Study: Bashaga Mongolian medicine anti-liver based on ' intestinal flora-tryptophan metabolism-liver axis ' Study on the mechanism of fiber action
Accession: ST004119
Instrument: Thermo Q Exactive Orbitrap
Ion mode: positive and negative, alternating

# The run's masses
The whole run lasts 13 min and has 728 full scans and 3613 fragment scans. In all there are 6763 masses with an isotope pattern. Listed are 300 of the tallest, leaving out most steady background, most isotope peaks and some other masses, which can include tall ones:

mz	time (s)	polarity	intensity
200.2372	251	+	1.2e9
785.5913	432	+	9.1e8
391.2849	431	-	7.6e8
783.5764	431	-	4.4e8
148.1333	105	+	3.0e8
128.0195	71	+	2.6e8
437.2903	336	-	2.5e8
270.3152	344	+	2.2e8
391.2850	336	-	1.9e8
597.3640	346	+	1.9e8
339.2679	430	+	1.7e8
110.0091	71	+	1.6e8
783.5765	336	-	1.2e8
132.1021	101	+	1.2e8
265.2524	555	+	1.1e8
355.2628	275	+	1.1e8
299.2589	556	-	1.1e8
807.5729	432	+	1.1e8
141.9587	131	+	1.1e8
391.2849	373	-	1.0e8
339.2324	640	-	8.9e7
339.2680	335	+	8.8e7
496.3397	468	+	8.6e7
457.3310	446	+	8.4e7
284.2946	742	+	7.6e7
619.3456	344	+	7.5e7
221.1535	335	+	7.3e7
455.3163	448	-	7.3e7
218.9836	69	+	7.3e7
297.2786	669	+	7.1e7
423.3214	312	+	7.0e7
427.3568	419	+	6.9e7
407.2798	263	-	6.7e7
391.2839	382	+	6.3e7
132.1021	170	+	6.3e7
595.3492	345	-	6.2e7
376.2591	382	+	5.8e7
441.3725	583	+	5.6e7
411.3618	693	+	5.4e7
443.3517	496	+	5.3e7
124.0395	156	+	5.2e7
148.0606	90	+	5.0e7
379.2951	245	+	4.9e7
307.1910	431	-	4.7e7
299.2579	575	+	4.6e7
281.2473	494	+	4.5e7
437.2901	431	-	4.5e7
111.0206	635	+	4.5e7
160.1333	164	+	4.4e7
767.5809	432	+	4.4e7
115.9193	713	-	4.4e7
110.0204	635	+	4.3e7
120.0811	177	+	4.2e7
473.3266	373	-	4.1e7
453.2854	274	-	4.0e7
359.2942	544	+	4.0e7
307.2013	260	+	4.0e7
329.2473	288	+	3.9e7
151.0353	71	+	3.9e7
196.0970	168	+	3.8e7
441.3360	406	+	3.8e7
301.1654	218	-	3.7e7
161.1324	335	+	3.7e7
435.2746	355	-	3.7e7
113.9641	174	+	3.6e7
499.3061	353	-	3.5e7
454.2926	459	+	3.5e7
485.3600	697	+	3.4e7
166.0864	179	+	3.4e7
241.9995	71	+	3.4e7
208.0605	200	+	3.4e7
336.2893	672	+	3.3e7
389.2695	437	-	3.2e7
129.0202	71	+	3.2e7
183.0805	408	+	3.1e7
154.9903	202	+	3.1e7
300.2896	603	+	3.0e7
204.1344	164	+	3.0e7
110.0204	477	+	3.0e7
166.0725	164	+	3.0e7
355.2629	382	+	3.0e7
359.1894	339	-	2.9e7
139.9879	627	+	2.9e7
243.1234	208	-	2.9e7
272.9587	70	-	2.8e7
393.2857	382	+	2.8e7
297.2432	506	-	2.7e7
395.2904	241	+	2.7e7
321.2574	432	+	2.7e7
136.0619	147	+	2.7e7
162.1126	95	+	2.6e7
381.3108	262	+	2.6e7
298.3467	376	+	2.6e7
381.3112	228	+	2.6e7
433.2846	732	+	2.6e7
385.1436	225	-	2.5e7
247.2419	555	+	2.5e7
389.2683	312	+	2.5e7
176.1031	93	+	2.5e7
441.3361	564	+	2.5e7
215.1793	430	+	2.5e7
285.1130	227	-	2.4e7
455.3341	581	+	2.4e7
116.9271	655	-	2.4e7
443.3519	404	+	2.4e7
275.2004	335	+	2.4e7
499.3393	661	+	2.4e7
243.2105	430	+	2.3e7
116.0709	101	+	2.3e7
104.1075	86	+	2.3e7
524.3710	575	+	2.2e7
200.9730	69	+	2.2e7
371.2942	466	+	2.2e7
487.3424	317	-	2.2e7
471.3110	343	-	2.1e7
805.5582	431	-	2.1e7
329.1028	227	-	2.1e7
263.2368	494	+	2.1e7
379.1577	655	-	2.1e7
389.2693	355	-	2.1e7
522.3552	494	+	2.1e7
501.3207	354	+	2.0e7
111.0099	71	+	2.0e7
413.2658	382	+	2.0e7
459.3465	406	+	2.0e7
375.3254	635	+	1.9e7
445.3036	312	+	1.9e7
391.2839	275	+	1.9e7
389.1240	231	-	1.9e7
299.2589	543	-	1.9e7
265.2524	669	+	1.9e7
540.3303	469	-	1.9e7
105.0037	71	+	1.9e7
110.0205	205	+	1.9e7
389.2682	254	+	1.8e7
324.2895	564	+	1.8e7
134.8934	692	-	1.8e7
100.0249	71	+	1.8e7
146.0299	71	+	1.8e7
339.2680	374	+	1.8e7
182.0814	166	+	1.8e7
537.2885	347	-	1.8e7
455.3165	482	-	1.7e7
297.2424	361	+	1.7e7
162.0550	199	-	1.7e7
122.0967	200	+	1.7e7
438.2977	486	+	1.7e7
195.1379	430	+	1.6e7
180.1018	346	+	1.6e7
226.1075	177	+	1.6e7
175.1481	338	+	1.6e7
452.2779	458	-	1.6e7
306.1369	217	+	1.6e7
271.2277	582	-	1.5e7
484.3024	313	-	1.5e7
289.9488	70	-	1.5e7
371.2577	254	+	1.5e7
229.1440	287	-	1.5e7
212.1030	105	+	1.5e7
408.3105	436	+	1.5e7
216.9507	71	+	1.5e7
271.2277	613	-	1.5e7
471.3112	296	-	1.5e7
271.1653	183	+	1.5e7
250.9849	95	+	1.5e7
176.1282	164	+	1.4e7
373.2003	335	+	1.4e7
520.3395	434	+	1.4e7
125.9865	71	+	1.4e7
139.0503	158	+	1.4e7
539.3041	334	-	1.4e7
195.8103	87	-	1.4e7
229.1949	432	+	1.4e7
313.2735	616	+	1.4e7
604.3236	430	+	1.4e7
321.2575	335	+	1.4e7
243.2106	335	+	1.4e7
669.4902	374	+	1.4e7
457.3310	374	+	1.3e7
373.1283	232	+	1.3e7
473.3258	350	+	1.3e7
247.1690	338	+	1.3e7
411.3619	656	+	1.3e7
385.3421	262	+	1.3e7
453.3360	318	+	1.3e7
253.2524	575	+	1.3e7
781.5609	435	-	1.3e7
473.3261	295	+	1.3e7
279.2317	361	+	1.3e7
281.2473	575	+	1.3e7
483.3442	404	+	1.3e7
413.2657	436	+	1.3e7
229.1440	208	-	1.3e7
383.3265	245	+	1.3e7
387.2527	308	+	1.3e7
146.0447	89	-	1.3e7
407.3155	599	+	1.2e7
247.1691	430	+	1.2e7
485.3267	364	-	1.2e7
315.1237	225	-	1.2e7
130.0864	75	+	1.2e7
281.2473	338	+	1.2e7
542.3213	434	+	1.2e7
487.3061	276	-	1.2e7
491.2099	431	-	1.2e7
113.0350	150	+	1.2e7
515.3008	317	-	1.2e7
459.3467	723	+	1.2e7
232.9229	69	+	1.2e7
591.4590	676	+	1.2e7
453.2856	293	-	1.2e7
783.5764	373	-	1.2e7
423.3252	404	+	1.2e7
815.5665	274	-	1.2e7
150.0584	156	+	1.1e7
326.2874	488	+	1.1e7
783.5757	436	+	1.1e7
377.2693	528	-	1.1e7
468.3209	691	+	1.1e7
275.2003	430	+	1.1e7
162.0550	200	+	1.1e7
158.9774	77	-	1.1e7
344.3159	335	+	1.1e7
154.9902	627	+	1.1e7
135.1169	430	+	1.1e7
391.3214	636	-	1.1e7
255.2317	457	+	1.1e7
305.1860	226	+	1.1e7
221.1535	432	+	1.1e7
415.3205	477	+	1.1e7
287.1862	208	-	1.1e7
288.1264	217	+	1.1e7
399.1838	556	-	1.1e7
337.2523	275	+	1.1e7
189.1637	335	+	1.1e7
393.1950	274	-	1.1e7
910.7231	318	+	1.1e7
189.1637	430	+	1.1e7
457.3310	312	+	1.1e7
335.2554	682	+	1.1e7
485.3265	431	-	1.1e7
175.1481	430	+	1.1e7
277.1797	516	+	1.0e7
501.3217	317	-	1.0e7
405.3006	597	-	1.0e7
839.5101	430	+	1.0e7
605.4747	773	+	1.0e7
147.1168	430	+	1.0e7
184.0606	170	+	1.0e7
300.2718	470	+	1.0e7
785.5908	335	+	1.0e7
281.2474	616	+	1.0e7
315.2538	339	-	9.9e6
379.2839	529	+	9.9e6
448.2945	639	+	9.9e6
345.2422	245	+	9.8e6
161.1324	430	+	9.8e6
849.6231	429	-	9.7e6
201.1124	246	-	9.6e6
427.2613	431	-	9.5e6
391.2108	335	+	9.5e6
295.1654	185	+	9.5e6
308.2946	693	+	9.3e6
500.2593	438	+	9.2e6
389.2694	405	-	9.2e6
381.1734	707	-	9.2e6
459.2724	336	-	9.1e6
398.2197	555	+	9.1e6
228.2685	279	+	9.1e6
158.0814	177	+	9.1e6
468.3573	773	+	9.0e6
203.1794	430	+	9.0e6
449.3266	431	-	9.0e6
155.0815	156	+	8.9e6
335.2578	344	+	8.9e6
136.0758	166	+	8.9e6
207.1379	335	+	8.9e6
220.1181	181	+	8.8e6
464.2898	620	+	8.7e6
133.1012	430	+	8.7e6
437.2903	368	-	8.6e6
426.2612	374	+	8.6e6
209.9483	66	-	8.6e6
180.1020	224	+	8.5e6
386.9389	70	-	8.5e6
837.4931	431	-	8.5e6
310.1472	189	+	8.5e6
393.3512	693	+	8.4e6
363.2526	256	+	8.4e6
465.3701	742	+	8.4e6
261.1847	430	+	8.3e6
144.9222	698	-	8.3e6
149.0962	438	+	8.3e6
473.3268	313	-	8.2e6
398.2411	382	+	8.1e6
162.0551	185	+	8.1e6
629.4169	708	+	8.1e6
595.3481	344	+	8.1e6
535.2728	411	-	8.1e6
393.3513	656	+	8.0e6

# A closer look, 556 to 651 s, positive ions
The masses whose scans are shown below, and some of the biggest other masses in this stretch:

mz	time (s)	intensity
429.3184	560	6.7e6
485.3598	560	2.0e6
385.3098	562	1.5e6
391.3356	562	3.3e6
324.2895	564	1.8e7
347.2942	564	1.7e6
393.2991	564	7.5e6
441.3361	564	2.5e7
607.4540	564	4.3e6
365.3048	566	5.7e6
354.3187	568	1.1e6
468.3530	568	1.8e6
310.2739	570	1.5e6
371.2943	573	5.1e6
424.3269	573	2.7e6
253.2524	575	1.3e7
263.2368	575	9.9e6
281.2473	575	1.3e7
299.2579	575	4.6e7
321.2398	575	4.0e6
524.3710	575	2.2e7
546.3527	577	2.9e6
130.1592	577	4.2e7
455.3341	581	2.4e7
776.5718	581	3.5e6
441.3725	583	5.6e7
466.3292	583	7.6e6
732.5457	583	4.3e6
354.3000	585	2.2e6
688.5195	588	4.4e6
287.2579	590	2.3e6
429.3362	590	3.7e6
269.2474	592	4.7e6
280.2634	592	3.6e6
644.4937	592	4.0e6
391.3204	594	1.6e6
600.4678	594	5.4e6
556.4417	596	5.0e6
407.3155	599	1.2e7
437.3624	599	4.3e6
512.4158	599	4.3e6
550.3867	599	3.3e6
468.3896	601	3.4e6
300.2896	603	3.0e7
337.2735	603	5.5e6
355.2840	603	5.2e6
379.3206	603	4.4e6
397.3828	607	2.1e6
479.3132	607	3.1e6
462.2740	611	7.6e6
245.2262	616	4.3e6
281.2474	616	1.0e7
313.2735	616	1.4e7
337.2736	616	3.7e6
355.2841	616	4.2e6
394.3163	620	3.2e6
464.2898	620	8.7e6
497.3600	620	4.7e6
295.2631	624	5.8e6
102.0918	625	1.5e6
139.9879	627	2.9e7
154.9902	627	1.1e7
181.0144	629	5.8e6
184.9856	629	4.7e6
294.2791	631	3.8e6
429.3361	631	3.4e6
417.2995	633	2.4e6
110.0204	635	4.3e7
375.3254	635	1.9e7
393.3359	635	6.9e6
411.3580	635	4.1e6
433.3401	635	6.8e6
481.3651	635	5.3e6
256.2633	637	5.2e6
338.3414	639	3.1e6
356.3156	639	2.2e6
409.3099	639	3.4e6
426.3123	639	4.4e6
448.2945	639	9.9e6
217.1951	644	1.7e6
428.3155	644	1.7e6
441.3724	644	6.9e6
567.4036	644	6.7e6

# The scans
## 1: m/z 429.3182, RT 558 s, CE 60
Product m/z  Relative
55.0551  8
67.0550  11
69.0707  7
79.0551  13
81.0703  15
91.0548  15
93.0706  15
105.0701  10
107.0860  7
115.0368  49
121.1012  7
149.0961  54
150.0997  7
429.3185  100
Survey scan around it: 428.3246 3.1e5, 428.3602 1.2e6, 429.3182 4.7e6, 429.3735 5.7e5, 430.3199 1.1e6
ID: By mass alone: 105.0701 C8H9+, 93.0706 C7H9+, 91.0548 C7H7+, 81.0703 C6H9+, 67.0550 C5H7+.

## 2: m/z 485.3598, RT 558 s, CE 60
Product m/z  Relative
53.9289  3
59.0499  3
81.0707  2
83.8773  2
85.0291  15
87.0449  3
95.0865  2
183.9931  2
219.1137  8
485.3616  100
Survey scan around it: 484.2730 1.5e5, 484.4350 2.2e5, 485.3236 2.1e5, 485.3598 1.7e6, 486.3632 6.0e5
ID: By mass alone: 87.0449 C4H7O2+, 85.0291 C4H5O2+, 81.0707 C6H9+.

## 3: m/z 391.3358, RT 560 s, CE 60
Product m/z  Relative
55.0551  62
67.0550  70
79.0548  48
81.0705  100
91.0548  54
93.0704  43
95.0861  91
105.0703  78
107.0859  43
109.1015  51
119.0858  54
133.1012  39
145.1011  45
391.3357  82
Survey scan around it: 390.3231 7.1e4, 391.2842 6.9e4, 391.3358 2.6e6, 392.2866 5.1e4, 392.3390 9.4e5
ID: Tentative composition C29H43+.

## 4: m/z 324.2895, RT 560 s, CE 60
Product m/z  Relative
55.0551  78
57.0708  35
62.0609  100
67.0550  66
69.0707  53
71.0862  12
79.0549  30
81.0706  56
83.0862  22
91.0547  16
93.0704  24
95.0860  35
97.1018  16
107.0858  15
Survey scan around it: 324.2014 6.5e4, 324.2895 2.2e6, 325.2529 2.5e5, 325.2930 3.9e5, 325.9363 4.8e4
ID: Tentatively the lipid NAE 18:2 (C20H37NO2, [M+H]+).

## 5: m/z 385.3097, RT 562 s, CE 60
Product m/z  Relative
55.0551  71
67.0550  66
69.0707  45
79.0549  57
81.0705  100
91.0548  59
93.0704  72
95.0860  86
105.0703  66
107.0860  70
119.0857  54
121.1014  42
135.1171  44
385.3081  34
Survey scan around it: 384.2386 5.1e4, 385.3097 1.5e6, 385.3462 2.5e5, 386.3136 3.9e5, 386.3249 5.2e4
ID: Tentative composition C26H41O2+.

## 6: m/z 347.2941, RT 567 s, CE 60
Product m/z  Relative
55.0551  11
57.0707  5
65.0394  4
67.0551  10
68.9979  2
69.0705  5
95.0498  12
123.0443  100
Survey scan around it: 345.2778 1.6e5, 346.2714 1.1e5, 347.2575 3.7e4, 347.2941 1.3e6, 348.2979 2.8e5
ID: Ion formula C23H39O2+; adduct and structure open.

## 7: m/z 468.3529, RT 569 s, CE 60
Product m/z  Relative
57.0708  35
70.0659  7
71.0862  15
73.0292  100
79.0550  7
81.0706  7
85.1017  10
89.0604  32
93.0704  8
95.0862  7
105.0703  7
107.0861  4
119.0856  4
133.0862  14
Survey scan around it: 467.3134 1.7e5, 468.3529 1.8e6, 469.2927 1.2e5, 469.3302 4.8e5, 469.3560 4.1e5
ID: Tentative composition C23H50NO8+. The call may need more than this one scan.

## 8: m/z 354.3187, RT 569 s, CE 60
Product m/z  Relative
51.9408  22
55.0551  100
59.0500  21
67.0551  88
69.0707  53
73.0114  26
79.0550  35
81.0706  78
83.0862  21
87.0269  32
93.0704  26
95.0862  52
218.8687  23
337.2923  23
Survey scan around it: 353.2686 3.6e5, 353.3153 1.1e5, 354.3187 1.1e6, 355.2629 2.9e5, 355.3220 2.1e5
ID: By mass alone: 95.0862 C7H11+, 93.0704 C7H9+, 83.0862 C6H11+, 81.0706 C6H9+, 79.0550 C6H7+.

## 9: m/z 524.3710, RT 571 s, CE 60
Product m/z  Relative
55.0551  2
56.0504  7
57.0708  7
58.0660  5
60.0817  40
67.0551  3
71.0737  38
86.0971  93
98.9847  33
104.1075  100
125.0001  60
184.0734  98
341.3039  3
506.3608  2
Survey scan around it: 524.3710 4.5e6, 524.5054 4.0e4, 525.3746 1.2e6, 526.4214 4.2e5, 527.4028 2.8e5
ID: Fragments are those of a lysophosphatidylcholine. Mass fits LPC 18:0, C26H54NO7P, as [M+H]+.

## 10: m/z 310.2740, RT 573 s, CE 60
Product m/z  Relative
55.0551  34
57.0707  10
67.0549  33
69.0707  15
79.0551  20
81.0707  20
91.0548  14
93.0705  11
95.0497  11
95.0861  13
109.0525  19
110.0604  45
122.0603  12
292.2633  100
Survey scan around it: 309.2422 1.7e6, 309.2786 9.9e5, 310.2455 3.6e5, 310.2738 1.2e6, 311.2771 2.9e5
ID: Ion formula C19H36NO2+; adduct and structure open.

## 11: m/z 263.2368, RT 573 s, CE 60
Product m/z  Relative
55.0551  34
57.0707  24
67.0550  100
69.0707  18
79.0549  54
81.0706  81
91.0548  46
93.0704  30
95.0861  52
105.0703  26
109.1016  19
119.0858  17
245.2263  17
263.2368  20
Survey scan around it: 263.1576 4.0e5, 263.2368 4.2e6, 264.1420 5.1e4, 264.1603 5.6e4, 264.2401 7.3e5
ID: Ion formula C18H31O+; adduct and structure open. Class: Fatty Acyls.

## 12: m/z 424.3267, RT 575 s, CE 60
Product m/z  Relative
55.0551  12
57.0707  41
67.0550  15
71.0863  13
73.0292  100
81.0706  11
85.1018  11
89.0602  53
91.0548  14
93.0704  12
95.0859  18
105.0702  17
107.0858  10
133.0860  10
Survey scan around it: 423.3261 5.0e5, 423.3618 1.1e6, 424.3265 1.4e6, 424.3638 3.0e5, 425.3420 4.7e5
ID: Tentative composition C21H46NO7+. The call may need more than this one scan.

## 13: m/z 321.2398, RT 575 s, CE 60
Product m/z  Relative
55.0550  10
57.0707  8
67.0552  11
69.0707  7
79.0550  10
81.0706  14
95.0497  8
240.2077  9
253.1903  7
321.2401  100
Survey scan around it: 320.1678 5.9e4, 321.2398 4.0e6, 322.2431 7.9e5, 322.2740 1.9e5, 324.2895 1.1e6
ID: Likely formula C18H34O3 ([M+Na]+, ion C18H34NaO3+). Class: Fatty Acyls. Another ion of the same compound would help confirm this.

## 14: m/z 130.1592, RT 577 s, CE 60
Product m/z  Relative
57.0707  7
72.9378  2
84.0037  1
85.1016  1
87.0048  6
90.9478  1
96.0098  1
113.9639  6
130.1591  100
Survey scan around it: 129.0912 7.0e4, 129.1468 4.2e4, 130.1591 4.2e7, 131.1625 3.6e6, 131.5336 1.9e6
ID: Tentative composition C8H20N+.

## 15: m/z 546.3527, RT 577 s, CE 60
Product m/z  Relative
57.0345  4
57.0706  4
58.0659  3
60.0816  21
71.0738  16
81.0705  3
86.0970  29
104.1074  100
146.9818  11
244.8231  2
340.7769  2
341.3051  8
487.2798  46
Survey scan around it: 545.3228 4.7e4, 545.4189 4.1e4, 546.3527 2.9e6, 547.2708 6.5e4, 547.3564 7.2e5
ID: Appears at about the same time as scan 9, and together they fit one molecule, C26H54NO7P, as [M+H]+ there and [M+Na]+ here. So this ion is probably C26H54NNaO7P+.

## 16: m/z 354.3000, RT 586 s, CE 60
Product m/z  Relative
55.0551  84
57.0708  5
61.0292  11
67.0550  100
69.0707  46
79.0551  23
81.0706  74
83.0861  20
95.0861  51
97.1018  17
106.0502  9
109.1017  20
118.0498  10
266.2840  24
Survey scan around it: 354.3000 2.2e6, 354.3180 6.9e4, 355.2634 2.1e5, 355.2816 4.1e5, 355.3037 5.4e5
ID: Likely formula C21H39NO3 ([M+H]+, ion C21H40NO3+).
Chance of each structure for C21H39NO3 [M+H]+: CCCCCC=CCC=CCCCCCCCCNC(=O)C(O)CO (in silico) (0.19); something else (0.81)

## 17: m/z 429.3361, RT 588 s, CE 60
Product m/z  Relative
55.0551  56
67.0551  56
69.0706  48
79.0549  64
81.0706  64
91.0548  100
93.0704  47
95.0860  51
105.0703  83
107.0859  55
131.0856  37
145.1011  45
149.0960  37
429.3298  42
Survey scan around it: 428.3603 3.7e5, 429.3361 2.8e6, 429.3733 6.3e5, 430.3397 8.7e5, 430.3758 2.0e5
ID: Likely formula C28H44O3 ([M+H]+, ion C28H45O3+). Class: Steroids and steroid derivatives.
Chance of each structure for C28H44O3 [M+H]+: Ergosterol peroxide, CC(C)C(C)C=CC(C)C1CCC2C1(C)CCC1C23C=CC2(CC(O)CCC12C)OO3 (0.30); CC(C)CCCC(C)C1CCC2C3CC(=O)C4=CC5OCOC5CC4(C)C3CCC12C (0.06); CC(=O)OC1CCC2=C(C1)C(=O)CC1C2CCC2(C)C(C(C)CCCC(C)C)CCC12 (0.06); something else (0.58)

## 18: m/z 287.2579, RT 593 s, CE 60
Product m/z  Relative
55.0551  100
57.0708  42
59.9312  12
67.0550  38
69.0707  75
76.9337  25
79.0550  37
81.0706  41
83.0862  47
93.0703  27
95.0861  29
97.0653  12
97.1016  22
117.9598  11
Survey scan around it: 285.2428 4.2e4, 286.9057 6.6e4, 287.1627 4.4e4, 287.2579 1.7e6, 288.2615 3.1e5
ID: Tentative composition C17H35O3+. Another ion of the same compound would help confirm this.

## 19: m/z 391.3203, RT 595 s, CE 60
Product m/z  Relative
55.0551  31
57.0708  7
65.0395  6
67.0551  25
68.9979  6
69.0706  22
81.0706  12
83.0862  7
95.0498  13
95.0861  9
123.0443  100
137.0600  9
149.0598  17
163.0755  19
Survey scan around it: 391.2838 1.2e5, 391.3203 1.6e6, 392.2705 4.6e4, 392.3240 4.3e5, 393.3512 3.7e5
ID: Ion formula C25H43O3+; adduct and structure open.
Chance of each structure for C25H42O3 [M+H]+: 1-(3,5-dihydroxyphenyl)nonadecan-2-one, CCCCCCCCCCCCCCCCCC(=O)Cc1cc(O)cc(O)c1 (0.10); OCCCCCCCCCCC=CCCCCCCCc1cc(O)cc(O)c1 (in silico) (0.03); something else (0.87)

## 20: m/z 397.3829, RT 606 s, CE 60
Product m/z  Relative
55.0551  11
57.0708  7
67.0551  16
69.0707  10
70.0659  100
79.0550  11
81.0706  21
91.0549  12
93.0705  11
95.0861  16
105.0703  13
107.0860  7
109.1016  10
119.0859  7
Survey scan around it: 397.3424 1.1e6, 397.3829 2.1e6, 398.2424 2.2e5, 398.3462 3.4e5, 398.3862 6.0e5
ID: By mass alone: 105.0703 C8H9+, 95.0861 C7H11+, 93.0705 C7H9+, 91.0549 C7H7+, 81.0706 C6H9+.

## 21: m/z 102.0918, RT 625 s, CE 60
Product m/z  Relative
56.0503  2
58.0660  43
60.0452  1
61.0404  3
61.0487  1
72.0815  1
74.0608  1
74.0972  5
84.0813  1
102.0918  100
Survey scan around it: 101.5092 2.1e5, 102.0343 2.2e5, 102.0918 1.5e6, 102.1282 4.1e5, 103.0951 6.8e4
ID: Mass differences fit CO to 74.0972. By mass alone: 74.0972 C4H12N+.

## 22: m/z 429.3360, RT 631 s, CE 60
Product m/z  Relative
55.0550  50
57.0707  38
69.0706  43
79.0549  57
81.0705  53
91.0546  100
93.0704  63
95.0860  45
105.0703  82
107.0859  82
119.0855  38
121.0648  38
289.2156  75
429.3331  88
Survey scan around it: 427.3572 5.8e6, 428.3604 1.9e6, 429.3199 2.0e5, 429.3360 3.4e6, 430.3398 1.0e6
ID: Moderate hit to Ergosterol peroxide, C1(C(C)C=CC(C)C(C)C)CCC2C1(C)CCC1C23C=CC2(CC(O)CCC12C)OO3; C28H44O3 as [M+H]+. The formula is firmer than the structure.

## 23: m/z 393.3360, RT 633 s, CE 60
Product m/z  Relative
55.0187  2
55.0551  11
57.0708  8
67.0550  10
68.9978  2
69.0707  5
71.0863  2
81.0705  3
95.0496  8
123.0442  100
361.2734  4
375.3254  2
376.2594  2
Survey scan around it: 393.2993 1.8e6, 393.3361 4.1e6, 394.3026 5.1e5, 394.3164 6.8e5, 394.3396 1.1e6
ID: Likely formula C25H44O3 ([M+H]+, ion C25H45O3+).
Chance of each structure for C25H44O3 [M+H]+: 5-(2-hydroxynonadecyl)benzene-1,3-diol, CCCCCCCCCCCCCCCCCC(O)Cc1cc(O)cc(O)c1 (in silico) (0.10); something else (0.90)

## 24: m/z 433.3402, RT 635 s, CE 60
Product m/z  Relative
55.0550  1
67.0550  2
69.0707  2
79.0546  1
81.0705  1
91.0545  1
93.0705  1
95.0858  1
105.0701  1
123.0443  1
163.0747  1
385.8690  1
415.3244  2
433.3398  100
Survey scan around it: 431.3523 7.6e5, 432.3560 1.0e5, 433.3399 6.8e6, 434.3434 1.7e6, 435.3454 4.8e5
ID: Ion formula C24H46N2NaO3+; adduct and structure open. Another ion of the same compound would help confirm this.

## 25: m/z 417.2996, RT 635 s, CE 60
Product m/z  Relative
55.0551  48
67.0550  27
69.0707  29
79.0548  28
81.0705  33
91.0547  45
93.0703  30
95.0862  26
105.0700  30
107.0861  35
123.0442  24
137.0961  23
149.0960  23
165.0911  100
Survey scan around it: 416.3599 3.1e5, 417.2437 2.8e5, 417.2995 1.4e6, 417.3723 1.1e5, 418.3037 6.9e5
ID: Ion formula C26H41O4+; adduct and structure open.
Chance of each structure for C26H40O4 [M+H]+: CC(C)=CCCC(C)=CCOCCOCC1(C)CCc2c(C)c(O)c(C)c(C)c2O1 (0.08); CC(=CCCCCC(C)C(=O)O)CCCC1(C)CCc2c(C)c(O)c(C)c(C)c2O1 (0.06); something else (0.86)

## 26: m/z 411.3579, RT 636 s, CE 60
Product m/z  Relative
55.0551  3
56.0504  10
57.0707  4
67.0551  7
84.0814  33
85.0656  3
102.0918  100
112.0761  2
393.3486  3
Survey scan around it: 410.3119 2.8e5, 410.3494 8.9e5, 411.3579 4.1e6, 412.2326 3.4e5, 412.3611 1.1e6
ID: Ion formula C24H47N2O3+; adduct and structure open.

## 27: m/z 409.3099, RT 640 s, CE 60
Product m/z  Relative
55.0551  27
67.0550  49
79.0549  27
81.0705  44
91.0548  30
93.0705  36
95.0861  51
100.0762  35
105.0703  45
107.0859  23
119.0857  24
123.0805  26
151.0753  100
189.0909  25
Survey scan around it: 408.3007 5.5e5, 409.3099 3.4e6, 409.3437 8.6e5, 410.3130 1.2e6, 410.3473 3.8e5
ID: Ion formula C28H41O2+; adduct and structure open. Class: Prenol lipids.

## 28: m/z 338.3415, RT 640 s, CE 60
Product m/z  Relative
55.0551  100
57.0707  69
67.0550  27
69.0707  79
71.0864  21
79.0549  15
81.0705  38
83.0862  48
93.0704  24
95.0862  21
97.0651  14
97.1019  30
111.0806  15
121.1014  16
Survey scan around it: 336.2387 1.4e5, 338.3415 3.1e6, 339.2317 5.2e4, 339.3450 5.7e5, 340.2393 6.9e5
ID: Probably FA 22:1 amide, C22H43NO, as [M+H]+.

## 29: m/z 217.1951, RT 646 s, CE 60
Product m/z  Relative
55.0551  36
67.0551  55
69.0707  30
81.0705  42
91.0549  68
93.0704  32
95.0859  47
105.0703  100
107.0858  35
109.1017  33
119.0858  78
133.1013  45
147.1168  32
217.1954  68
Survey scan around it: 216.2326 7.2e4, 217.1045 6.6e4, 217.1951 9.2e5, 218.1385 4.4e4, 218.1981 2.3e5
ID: Ion formula C16H25+; adduct and structure open.

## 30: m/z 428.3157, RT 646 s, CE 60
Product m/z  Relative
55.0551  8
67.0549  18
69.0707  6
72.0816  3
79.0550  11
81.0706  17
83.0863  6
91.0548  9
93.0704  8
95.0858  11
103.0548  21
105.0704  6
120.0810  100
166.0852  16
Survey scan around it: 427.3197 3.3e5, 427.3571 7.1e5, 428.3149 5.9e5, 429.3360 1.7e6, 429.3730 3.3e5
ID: Likely formula C27H41NO3 ([M+H]+, ion C27H42NO3+). Class: Carboxylic acids and derivatives.

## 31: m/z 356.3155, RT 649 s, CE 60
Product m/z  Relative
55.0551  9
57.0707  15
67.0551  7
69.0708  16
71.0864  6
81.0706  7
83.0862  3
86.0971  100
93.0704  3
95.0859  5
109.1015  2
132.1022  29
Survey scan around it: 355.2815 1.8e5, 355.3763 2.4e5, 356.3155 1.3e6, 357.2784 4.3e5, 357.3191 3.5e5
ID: Likely formula C21H41NO3 ([M+H]+, ion C21H42NO3+). Class: Carboxylic acids and derivatives.
Chance of each structure for C21H41NO3 [M+H]+: 4-methyl-2-(pentadecanoylamino)pentanoic acid, CCCCCCCCCCCCCCC(=O)NC(CC(C)C)C(=O)O (in silico) (0.09); 3-methyl-2-(pentadecanoylamino)pentanoic acid, CCCCCCCCCCCCCCC(=O)NC(C(=O)O)C(C)CC (0.05); something else (0.86)

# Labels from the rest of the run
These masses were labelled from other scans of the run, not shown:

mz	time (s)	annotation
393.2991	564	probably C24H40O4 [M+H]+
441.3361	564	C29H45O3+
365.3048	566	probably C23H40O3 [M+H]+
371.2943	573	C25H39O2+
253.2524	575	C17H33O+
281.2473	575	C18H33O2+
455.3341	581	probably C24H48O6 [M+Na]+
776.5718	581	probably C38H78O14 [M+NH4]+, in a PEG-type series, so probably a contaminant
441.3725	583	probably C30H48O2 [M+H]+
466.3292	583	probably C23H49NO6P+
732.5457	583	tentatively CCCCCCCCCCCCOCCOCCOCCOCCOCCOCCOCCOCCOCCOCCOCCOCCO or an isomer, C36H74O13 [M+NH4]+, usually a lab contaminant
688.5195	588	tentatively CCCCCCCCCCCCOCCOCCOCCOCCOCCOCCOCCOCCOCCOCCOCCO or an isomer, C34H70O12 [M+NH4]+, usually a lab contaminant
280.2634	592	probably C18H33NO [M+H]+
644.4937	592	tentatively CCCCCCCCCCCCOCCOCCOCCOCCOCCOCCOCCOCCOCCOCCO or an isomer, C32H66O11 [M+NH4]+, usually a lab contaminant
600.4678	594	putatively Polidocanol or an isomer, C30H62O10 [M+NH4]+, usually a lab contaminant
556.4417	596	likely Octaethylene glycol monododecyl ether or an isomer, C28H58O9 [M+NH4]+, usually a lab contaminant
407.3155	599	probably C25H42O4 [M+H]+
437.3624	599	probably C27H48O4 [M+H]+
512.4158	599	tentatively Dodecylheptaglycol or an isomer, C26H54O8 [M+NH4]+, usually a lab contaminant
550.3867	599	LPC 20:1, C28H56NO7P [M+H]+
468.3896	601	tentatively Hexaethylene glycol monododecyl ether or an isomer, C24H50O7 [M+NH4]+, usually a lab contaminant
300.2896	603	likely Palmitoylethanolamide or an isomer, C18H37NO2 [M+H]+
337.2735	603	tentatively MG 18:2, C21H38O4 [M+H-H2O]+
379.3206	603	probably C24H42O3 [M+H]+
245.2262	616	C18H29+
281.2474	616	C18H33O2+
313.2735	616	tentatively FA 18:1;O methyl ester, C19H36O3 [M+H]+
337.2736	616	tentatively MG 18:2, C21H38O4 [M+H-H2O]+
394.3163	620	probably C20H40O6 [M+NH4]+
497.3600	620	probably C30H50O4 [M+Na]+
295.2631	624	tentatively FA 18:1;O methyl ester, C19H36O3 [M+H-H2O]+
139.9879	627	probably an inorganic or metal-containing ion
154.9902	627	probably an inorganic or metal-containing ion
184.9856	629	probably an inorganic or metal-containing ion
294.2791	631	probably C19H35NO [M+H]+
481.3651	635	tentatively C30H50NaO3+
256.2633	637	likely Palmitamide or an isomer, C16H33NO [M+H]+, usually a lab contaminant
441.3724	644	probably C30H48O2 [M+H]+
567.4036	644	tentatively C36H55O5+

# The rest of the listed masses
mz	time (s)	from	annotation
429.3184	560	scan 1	unknown
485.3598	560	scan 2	unknown
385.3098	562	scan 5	tentatively C26H41O2+
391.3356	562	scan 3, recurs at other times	tentatively C29H43+ (perhaps background, or a peak's tail)
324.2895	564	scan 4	tentatively NAE 18:2, C20H37NO2 [M+H]+
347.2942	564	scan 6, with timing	probably [M+H-H2O]+ of the molecule that gives 365.3048 (C23H40O3)
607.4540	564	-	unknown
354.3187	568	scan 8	unknown
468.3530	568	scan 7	tentatively C23H50NO8+
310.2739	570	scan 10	C19H36NO2+
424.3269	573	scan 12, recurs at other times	tentatively C21H46NO7+ (perhaps background, or a peak's tail)
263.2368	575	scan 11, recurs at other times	C18H31O+ (perhaps background, or a peak's tail)
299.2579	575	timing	probably [M+H]+ of the molecule that gives 321.2398 (C18H34O3)
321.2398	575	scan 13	probably C18H34O3 [M+Na]+
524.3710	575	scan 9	LPC 18:0, C26H54NO7P [M+H]+
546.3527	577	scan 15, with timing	probably [M+Na]+ of the molecule that gives 524.3710 (LPC 18:0)
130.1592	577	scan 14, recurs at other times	tentatively C8H20N+ (perhaps background, or a peak's tail)
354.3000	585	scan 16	probably C21H39NO3 [M+H]+
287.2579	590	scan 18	tentatively C17H35O3+
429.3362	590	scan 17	probably C28H44O3 [M+H]+
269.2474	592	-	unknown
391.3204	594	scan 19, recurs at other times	C25H43O3+ (perhaps background, or a peak's tail)
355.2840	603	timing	probably [M+H]+ of the molecule that gives 337.2735 (tentatively MG 18:2)
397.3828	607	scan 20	unknown
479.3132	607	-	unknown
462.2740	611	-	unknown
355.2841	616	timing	probably [M+H]+ of the molecule that gives 337.2736 (tentatively MG 18:2)
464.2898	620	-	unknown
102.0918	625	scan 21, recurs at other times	unknown (perhaps background, or a peak's tail)
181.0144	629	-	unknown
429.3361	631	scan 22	tentatively Ergosterol peroxide or an isomer, C28H44O3 [M+H]+
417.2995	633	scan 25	C26H41O4+
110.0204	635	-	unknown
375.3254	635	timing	probably [M+H-H2O]+ of the molecule that gives 393.3359 (C25H44O3)
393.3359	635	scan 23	probably C25H44O3 [M+H]+
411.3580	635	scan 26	C24H47N2O3+
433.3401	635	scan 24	probably C24H46N2NaO3+
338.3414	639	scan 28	likely FA 22:1 amide, C22H43NO [M+H]+, usually a lab contaminant
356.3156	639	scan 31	probably C21H41NO3 [M+H]+
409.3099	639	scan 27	C28H41O2+
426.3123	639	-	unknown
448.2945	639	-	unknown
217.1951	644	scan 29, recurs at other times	C16H25+ (perhaps background, or a peak's tail)
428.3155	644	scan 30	probably C27H41NO3 [M+H]+

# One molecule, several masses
- At 566 s, 2 masses probably come from one molecule, C23H40O3: 365.3048 [M+H]+ and 347.2942 [M+H-H2O]+.
- At 575 s, 2 masses probably come from one molecule, LPC 18:0 (C26H54NO7P): 524.3710 [M+H]+ and 546.3527 [M+Na]+.
- At 575 s, 2 masses probably come from one molecule, C18H34O3: 321.2398 [M+Na]+ and 299.2579 [M+H]+.
- At 603 s, 2 masses probably come from one molecule, tentatively MG 18:2 (C21H38O4): 337.2735 [M+H-H2O]+ and 355.2840 [M+H]+.
- At 616 s, 2 masses probably come from one molecule, tentatively MG 18:2 (C21H38O4): 337.2736 [M+H-H2O]+ and 355.2841 [M+H]+.
- At 635 s, 2 masses probably come from one molecule, C25H44O3: 393.3359 [M+H]+ and 375.3254 [M+H-H2O]+.